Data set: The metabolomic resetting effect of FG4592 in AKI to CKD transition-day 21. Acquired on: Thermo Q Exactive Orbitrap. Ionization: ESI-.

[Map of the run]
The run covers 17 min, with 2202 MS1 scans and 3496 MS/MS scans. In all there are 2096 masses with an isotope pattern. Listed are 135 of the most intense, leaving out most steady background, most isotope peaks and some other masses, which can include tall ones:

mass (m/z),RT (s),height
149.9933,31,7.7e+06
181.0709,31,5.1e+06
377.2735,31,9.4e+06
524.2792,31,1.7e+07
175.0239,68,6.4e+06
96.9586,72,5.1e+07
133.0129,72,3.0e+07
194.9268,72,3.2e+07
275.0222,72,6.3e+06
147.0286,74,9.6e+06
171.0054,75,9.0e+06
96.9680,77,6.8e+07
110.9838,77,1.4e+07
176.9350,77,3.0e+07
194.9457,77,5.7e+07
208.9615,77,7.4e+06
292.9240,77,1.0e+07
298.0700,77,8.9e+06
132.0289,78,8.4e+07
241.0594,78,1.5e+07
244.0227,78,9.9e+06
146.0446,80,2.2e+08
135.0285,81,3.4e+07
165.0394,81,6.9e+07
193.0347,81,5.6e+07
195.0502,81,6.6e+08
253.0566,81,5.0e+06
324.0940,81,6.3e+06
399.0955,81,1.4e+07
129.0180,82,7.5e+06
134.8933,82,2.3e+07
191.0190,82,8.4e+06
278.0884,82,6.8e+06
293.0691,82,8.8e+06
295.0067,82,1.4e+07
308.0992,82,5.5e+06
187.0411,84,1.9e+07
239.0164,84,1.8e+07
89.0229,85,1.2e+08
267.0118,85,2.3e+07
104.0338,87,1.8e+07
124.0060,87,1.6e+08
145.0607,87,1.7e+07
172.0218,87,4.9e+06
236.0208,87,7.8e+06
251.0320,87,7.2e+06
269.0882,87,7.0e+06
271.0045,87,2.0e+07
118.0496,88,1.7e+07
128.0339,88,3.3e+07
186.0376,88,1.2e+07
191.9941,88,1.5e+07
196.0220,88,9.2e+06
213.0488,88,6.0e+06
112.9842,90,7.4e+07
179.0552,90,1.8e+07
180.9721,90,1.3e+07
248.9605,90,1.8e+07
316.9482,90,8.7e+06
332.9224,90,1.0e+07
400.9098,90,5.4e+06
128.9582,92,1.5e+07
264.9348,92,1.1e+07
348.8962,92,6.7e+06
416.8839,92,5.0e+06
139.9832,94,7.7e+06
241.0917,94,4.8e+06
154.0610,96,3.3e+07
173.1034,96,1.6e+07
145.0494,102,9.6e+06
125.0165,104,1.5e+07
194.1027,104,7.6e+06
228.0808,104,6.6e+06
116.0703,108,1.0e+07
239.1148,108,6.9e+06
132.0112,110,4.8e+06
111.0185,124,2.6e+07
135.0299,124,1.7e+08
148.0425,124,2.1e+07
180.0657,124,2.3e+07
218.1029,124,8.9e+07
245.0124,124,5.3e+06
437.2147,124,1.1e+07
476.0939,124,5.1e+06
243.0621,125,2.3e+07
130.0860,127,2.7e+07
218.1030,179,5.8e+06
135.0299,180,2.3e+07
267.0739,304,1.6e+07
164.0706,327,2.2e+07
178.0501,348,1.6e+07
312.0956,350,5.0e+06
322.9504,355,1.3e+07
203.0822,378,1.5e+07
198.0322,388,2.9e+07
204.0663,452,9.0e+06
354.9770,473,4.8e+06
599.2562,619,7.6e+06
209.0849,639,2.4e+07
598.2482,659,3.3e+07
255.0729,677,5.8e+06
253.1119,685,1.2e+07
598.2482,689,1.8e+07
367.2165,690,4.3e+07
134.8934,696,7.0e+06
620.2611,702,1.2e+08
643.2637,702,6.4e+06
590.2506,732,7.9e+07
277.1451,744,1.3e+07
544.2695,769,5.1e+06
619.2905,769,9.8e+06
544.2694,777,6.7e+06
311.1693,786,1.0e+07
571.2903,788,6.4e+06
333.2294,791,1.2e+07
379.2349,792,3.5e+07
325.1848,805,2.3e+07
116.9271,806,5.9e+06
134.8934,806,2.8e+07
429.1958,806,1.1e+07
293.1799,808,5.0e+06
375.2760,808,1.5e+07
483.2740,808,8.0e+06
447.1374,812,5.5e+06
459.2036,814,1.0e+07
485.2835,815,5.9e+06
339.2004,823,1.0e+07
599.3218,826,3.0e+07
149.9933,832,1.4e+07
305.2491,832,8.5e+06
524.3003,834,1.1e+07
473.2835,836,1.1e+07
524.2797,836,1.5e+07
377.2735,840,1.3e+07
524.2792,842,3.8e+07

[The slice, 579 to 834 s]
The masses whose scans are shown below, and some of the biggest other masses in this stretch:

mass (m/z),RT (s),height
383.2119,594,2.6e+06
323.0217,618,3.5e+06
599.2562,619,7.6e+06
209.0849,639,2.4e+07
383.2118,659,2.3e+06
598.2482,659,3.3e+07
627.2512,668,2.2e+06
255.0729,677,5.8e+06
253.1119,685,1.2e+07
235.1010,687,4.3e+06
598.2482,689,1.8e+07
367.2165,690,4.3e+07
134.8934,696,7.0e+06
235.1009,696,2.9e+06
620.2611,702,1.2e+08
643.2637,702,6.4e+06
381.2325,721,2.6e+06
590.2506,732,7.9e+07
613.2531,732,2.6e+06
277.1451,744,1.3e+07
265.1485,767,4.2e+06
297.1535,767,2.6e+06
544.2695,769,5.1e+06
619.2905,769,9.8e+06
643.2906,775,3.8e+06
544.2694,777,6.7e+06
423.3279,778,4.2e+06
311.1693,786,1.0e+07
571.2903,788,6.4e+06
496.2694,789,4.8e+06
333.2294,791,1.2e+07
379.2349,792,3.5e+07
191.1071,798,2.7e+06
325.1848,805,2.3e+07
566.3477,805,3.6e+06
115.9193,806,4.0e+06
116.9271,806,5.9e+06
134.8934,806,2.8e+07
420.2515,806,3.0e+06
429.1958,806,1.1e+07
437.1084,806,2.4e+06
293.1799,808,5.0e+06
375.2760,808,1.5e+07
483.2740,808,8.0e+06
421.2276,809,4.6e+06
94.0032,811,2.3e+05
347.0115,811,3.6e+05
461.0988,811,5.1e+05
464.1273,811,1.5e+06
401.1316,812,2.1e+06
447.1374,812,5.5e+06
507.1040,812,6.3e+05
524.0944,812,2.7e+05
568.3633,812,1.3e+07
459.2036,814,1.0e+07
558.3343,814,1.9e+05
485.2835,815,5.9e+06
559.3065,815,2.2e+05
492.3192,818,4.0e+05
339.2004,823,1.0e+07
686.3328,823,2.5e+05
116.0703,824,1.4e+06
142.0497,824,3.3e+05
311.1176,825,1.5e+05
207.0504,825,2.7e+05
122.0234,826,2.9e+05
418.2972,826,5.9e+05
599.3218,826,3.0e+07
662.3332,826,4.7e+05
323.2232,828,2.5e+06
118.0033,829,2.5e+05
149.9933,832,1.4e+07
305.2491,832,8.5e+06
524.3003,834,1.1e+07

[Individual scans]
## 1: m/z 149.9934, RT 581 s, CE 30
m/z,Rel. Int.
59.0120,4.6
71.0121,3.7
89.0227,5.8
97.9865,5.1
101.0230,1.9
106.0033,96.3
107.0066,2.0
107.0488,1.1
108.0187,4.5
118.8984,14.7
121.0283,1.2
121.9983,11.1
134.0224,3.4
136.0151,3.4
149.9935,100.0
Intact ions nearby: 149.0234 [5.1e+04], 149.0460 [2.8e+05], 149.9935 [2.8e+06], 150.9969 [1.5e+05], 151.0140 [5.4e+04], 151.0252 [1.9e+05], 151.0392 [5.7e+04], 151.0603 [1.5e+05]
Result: Likely formula C5HN3O3 ([M-H]-, ion C5N3O3-). Confidence 0.86.
Annotated peaks:
- m/z 106.0033 C4N3O-
- m/z 121.9983 C4N3O2-
- m/z 149.9935 precursor
Ranked candidates for C5HN3O3 [M-H]-:
- 0.06 [1,3]oxazolo[5,4-d]pyrimidine-2,5-dione, O=C1N=CC2=NC(=O)OC2=N1
- 0.05 [1,2]oxazolo[3,4-d]pyridazine-3,7-dione, O=C1N=NC=C2C(=O)ON=C12
- 0.89 none of these

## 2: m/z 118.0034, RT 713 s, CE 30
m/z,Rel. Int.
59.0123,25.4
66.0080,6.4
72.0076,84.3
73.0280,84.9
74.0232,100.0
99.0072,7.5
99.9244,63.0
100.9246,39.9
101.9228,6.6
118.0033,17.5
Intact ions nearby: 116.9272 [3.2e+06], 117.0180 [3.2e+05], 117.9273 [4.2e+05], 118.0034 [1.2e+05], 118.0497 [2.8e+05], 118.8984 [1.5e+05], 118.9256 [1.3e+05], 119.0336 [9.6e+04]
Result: No annotation. The spectrum may be mixed.

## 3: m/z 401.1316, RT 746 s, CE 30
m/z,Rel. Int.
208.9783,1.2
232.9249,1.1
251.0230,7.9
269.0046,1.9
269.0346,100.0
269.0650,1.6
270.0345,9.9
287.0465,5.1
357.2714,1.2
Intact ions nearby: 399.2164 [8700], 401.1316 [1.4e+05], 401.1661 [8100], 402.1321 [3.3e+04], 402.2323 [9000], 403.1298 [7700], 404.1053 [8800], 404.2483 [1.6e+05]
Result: Formula candidates: C15H21N4O9- 0.27.

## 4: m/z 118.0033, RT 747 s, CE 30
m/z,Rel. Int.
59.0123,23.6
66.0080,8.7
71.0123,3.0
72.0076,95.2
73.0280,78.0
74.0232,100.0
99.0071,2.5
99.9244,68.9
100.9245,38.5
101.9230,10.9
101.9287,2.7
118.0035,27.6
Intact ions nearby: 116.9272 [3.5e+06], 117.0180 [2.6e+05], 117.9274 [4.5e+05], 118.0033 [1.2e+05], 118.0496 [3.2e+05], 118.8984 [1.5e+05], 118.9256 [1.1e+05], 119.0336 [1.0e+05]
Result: Unassigned. The spectrum may be mixed.

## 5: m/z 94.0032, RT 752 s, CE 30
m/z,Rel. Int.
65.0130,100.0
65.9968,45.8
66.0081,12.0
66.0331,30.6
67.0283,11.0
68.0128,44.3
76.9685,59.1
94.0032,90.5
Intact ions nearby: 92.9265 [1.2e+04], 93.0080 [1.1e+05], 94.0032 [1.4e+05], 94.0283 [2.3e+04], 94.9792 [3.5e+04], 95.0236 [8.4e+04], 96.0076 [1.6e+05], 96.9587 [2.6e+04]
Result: Neutral losses: CO to 66.0081.

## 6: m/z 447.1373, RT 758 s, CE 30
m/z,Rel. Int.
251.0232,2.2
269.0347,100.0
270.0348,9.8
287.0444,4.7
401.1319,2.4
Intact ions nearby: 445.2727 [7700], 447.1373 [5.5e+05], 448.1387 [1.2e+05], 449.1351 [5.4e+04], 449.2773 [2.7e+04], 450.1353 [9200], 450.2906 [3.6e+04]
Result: Formula candidates: C16H23N4O11- 0.19.

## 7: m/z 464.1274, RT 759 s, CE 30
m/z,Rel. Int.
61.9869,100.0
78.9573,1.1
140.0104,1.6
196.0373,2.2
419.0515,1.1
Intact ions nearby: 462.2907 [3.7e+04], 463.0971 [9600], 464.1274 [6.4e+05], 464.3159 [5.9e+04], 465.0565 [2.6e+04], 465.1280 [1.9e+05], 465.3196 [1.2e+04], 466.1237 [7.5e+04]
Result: Formula candidates: C25H23NO6P- 0.10.

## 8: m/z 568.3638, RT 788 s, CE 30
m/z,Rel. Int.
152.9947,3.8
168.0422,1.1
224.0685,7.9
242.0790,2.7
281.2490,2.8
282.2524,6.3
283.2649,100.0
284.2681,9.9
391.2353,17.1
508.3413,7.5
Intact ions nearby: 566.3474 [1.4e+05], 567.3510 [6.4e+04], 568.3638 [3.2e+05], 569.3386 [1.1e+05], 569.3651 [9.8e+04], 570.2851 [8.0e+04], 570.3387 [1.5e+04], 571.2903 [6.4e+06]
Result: Ion formula C27H55NO9P-; adduct and structure open.

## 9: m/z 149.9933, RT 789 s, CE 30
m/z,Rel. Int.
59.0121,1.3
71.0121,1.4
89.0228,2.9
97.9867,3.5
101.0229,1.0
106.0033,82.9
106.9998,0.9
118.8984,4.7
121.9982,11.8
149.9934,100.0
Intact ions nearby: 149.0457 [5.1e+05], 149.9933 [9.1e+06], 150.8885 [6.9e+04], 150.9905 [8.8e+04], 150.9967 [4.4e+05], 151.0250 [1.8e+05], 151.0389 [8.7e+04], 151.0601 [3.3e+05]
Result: Likely formula C5HN3O3 ([M-H]-, ion C5N3O3-). Confidence 0.86.
Annotated peaks:
- m/z 106.0033 C4N3O-
- m/z 121.9982 C4N3O2-
- m/z 149.9934 precursor
Ranked candidates for C5HN3O3 [M-H]-:
- 0.06 [1,3]oxazolo[5,4-d]pyrimidine-2,5-dione, O=C1N=CC2=NC(=O)OC2=N1
- 0.05 [1,2]oxazolo[3,4-d]pyridazine-3,7-dione, O=C1N=NC=C2C(=O)ON=C12
- 0.89 none of these

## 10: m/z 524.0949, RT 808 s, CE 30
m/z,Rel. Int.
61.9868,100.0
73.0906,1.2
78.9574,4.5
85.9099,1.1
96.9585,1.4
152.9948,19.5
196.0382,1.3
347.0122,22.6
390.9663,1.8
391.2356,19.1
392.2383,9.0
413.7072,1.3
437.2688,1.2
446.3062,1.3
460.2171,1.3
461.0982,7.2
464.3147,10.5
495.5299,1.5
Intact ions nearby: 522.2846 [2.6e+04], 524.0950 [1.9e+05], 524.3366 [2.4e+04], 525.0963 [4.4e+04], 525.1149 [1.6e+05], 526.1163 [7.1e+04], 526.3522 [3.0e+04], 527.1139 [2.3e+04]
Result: Formula candidates: C22H23NO12P- 0.30.

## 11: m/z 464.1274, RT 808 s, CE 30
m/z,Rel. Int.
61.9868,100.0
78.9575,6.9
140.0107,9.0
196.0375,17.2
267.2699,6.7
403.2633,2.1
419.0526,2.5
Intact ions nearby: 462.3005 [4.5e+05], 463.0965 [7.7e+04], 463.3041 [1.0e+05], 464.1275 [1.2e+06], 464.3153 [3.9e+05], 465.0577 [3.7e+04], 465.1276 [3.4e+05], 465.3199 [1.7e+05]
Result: Formula candidates: C25H23NO6P- 0.09.

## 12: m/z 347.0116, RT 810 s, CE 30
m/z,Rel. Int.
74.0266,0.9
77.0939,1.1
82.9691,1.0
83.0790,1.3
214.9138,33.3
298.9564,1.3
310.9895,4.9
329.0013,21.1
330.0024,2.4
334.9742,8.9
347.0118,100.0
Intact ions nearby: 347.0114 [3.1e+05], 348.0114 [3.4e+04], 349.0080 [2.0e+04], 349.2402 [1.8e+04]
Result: Neutral losses: H2O to 329.0013, 2 H2O to 310.9895.

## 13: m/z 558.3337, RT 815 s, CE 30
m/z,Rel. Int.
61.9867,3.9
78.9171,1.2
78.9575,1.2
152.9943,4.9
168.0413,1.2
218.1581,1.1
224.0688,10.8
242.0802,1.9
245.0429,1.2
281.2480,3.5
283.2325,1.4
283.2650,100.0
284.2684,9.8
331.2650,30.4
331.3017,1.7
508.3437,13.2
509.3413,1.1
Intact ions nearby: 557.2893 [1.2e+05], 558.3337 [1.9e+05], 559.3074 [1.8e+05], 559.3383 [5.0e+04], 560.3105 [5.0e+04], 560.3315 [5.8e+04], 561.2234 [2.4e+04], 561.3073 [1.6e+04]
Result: Ion formula C26H54ClNO7P-; adduct and structure open.

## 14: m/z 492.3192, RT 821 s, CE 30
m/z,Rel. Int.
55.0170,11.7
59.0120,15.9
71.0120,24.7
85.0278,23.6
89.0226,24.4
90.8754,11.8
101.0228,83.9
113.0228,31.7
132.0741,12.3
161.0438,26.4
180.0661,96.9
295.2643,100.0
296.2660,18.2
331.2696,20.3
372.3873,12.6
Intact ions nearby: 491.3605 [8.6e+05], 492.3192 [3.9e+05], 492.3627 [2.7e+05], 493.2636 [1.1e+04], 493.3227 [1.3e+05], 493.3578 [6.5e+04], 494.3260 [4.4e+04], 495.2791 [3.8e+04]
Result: By mass alone: 89.0226 C3H5O3-, 71.0120 C3H3O2-, 59.0120 C2H3O2-, 55.0170 C3H3O-.

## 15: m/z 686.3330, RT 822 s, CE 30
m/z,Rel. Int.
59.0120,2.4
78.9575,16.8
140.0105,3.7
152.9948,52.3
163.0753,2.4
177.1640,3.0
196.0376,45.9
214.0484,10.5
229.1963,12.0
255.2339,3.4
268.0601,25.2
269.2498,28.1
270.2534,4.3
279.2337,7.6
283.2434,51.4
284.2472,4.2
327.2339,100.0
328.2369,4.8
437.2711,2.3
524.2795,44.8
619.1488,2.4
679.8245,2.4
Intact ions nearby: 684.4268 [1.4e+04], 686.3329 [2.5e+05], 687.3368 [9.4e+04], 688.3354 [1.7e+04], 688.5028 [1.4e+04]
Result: Ion formula probably C33H53NO12P-. Confidence 0.69.
Annotated peaks:
- m/z 78.9575 O3P-
- m/z 152.9948 C3H6O5P-
- m/z 229.1963 C17H25-
- m/z 268.0601 C15H10NO4-
- m/z 283.2434 C21H31-
Ranked candidates for C33H54NO12P [M-H]-:
- 0.32 CCC=CCC=CCC=CCC=CCC=CCC=CCCC(=O)OCC(O)COP(=O)(O)OCCNCC1(O)OCC(O)C(O)C1O
- 0.27 CCC=CCC=CCC=CCC=CCC=CCC=CCCC(=O)OC(CO)COP(=O)(O)OCCNCC1(O)OCC(O)C(O)C1O
- 0.41 none of these

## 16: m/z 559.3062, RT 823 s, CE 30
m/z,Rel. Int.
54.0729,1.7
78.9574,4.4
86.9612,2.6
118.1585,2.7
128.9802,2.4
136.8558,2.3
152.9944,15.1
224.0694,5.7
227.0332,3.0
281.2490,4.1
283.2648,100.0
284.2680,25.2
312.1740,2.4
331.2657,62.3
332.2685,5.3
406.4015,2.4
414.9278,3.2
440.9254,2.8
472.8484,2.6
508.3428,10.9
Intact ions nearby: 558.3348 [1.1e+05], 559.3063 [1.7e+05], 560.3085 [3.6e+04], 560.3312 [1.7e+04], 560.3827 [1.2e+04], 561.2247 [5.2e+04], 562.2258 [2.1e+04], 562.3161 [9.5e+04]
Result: Ion formula C28H48O9P-; adduct and structure open. This scan alone may not settle the call.

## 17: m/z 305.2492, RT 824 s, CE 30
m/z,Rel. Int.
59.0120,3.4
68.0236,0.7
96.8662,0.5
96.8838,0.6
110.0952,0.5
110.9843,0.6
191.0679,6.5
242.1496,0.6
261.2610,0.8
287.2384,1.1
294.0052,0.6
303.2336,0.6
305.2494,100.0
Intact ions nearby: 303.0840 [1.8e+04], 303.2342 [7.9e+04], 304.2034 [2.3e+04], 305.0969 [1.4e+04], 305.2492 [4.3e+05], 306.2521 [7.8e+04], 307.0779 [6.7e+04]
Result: Neutral losses: H2O to 287.2384. By mass alone: 59.0120 C2H3O2-.

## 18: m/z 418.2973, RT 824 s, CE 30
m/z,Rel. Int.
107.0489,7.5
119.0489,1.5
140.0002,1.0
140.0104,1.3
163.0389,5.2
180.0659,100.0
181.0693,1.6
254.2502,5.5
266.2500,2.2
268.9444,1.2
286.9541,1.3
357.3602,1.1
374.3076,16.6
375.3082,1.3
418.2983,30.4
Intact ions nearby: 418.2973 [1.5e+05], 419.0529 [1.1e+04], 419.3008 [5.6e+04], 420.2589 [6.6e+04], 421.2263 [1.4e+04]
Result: [M-H]- of C25H41NO4; probably Tyr-C16:0, CCCCCCCCCCCCCCCC(=O)NC(Cc1ccc(O)cc1)C(=O)O or a near isomer. Confidence 0.83. Likely class: Carboxylic acids and derivatives.
Annotated peaks:
- m/z 107.0489 C7H7O-
- m/z 163.0389 C9H7O3-
- m/z 180.0659 C9H10NO3-

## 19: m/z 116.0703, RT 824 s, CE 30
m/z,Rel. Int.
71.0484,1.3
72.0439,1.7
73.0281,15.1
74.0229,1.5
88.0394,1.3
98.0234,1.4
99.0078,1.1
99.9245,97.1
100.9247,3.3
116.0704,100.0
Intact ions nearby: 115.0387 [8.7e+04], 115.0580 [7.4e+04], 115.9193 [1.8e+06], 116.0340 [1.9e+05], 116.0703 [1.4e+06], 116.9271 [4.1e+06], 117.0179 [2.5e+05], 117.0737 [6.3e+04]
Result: Ion formula C5H10NO2-; adduct and structure open. The spectrum may be mixed.

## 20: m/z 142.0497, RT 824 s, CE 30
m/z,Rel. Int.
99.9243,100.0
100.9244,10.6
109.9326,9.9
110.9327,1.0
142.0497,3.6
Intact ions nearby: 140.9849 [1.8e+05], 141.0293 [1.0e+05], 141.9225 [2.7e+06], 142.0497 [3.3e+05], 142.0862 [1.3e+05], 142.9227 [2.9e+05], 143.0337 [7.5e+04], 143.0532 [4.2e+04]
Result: Likely inorganic or metal-containing ion. Confidence 0.80. The spectrum may be mixed.

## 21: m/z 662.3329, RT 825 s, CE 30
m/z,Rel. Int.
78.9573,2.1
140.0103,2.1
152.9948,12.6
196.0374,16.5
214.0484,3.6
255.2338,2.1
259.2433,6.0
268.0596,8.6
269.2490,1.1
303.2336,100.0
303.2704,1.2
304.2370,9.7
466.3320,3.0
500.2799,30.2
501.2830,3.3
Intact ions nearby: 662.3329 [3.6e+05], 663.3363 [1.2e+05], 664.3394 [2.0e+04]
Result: Likely formula C31H54NO12P ([M-H]-, ion C31H53NO12P-). Confidence 0.74.
Annotated peaks:
- m/z 152.9948 C3H6O5P-
- m/z 259.2433 C19H31-
- m/z 500.2799 C25H42NO9-
Ranked candidates for C31H54NO12P [M-H]-:
- 0.07 CCCCCC=CCC=CCC=CCC=CCCCC(=O)OCC(O)COP(=O)(O)OCCNCC1(O)OCC(O)C(O)C1O (in silico)
- 0.06 CCCCCC=CCC=CCC=CCC=CCCCC(=O)OC(CO)COP(=O)(O)OCCNCC1(O)OCC(O)C(O)C1O (in silico)
- 0.87 none of these

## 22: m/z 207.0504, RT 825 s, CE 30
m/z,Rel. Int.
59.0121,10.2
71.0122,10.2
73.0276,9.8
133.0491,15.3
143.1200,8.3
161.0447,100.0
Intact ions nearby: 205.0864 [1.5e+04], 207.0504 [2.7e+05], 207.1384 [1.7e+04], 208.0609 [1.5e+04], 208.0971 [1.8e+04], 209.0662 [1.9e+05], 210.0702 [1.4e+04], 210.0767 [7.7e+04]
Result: Ion formula probably C7H11O7-. Confidence 0.86.
Annotated peaks:
- m/z 59.0121 C2H3O2-
- m/z 71.0122 C3H3O2-
- m/z 73.0276 C3H5O2-
- m/z 133.0491 C5H9O4-
- m/z 161.0447 C6H9O5-

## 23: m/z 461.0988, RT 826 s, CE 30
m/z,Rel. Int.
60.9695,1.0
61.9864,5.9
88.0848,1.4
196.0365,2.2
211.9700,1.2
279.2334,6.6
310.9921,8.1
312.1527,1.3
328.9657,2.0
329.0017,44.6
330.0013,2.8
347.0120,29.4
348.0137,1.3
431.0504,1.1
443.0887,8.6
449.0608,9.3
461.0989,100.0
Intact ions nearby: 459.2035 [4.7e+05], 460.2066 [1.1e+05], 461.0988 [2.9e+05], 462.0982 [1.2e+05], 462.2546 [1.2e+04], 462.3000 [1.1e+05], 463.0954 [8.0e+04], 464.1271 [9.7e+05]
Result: Neutral losses: H2O to 443.0887.

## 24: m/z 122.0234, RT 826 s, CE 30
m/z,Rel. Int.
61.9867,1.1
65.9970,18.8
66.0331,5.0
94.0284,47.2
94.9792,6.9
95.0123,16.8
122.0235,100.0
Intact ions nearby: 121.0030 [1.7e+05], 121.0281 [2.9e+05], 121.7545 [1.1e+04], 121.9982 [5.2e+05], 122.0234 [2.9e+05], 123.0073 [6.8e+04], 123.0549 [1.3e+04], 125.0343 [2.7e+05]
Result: Likely formula C6H5NO2 ([M-H]-, ion C6H4NO2-). Confidence 0.88. The spectrum may be mixed.
Annotated peaks:
- m/z 65.9970 C3NO-
- m/z 66.0331 C4H4N-
- m/z 94.0284 C5H4NO-
- m/z 95.0123 C5H3O2-
- m/z 122.0235 precursor

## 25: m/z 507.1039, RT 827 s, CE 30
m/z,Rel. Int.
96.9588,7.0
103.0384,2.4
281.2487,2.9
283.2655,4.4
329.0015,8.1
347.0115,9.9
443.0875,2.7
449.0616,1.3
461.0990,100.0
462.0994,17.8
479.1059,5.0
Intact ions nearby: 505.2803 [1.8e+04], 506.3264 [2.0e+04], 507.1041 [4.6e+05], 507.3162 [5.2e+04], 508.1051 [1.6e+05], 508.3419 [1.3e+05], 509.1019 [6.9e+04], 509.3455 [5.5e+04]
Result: Formula candidates: C25H19N2O10- 0.36; C26H23N2O5S2- 0.11; C22H23N2O10S- 0.10. Neutral losses: CH2O2 to 461.0990.

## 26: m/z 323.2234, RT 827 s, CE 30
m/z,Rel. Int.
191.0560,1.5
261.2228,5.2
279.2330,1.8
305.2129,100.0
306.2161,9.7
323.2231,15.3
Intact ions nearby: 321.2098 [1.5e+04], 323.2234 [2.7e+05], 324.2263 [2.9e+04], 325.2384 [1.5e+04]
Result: Likely formula C19H32O4 ([M-H]-, ion C19H31O4-).

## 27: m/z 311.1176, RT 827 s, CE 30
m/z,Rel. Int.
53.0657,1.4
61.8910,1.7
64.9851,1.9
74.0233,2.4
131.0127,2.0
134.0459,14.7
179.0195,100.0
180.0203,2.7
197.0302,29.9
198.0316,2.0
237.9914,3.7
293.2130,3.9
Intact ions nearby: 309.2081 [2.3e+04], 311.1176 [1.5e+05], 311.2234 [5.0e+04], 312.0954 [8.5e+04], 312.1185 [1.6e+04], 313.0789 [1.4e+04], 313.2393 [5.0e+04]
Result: Formula candidates: C13H19N4O3S- 0.11.

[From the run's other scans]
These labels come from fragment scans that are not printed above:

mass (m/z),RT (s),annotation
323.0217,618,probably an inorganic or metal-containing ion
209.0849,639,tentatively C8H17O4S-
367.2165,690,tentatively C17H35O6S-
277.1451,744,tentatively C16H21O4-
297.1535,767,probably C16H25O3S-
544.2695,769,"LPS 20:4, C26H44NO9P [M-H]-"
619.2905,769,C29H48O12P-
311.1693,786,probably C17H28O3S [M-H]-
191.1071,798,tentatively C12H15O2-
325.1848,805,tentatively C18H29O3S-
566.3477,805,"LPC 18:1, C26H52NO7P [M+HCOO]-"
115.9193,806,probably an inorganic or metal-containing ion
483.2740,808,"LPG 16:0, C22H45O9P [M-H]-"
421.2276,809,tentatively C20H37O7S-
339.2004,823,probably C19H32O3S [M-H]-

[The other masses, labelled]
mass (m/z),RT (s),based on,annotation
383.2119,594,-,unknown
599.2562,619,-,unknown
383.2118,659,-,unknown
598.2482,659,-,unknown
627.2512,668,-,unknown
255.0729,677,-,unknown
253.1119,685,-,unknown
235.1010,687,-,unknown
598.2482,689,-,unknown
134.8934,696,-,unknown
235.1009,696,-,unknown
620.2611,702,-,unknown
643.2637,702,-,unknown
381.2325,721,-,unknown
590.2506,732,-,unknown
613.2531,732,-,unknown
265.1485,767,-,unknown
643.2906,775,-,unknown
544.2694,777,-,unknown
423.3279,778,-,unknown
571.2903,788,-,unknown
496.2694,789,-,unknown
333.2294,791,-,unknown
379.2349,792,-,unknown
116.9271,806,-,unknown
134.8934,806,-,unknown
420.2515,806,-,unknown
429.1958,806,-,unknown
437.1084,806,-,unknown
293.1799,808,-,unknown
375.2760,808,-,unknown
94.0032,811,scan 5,unknown
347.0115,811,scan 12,unknown
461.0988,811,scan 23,unknown
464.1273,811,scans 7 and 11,unknown
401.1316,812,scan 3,unknown
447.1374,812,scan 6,unknown
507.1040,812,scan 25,unknown
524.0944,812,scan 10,unknown
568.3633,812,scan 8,probably C27H55NO9P-
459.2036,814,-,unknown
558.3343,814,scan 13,probably C26H54ClNO7P-
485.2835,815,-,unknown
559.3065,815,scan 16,probably C28H48O9P-
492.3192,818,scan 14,unknown
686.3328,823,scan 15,tentatively C33H53NO12P-
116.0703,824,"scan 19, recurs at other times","probably C5H10NO2- (the spectrum may be mixed) (perhaps background, or a peak's tail)"
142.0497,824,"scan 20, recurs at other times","probably an inorganic or metal-containing ion (perhaps background, or a peak's tail)"
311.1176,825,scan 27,unknown
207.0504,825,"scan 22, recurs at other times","tentatively C7H11O7- (perhaps background, or a peak's tail)"
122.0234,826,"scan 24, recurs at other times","probably C6H5NO2 [M-H]- (the spectrum may be mixed) (perhaps background, or a peak's tail)"
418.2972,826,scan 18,"likely Tyr-C16:0 or an isomer, C25H41NO4 [M-H]-"
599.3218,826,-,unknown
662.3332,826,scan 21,probably C31H54NO12P [M-H]-
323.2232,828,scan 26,probably C19H32O4 [M-H]-
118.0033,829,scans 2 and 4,unknown
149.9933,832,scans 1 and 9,probably C5HN3O3 [M-H]-
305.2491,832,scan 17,unknown
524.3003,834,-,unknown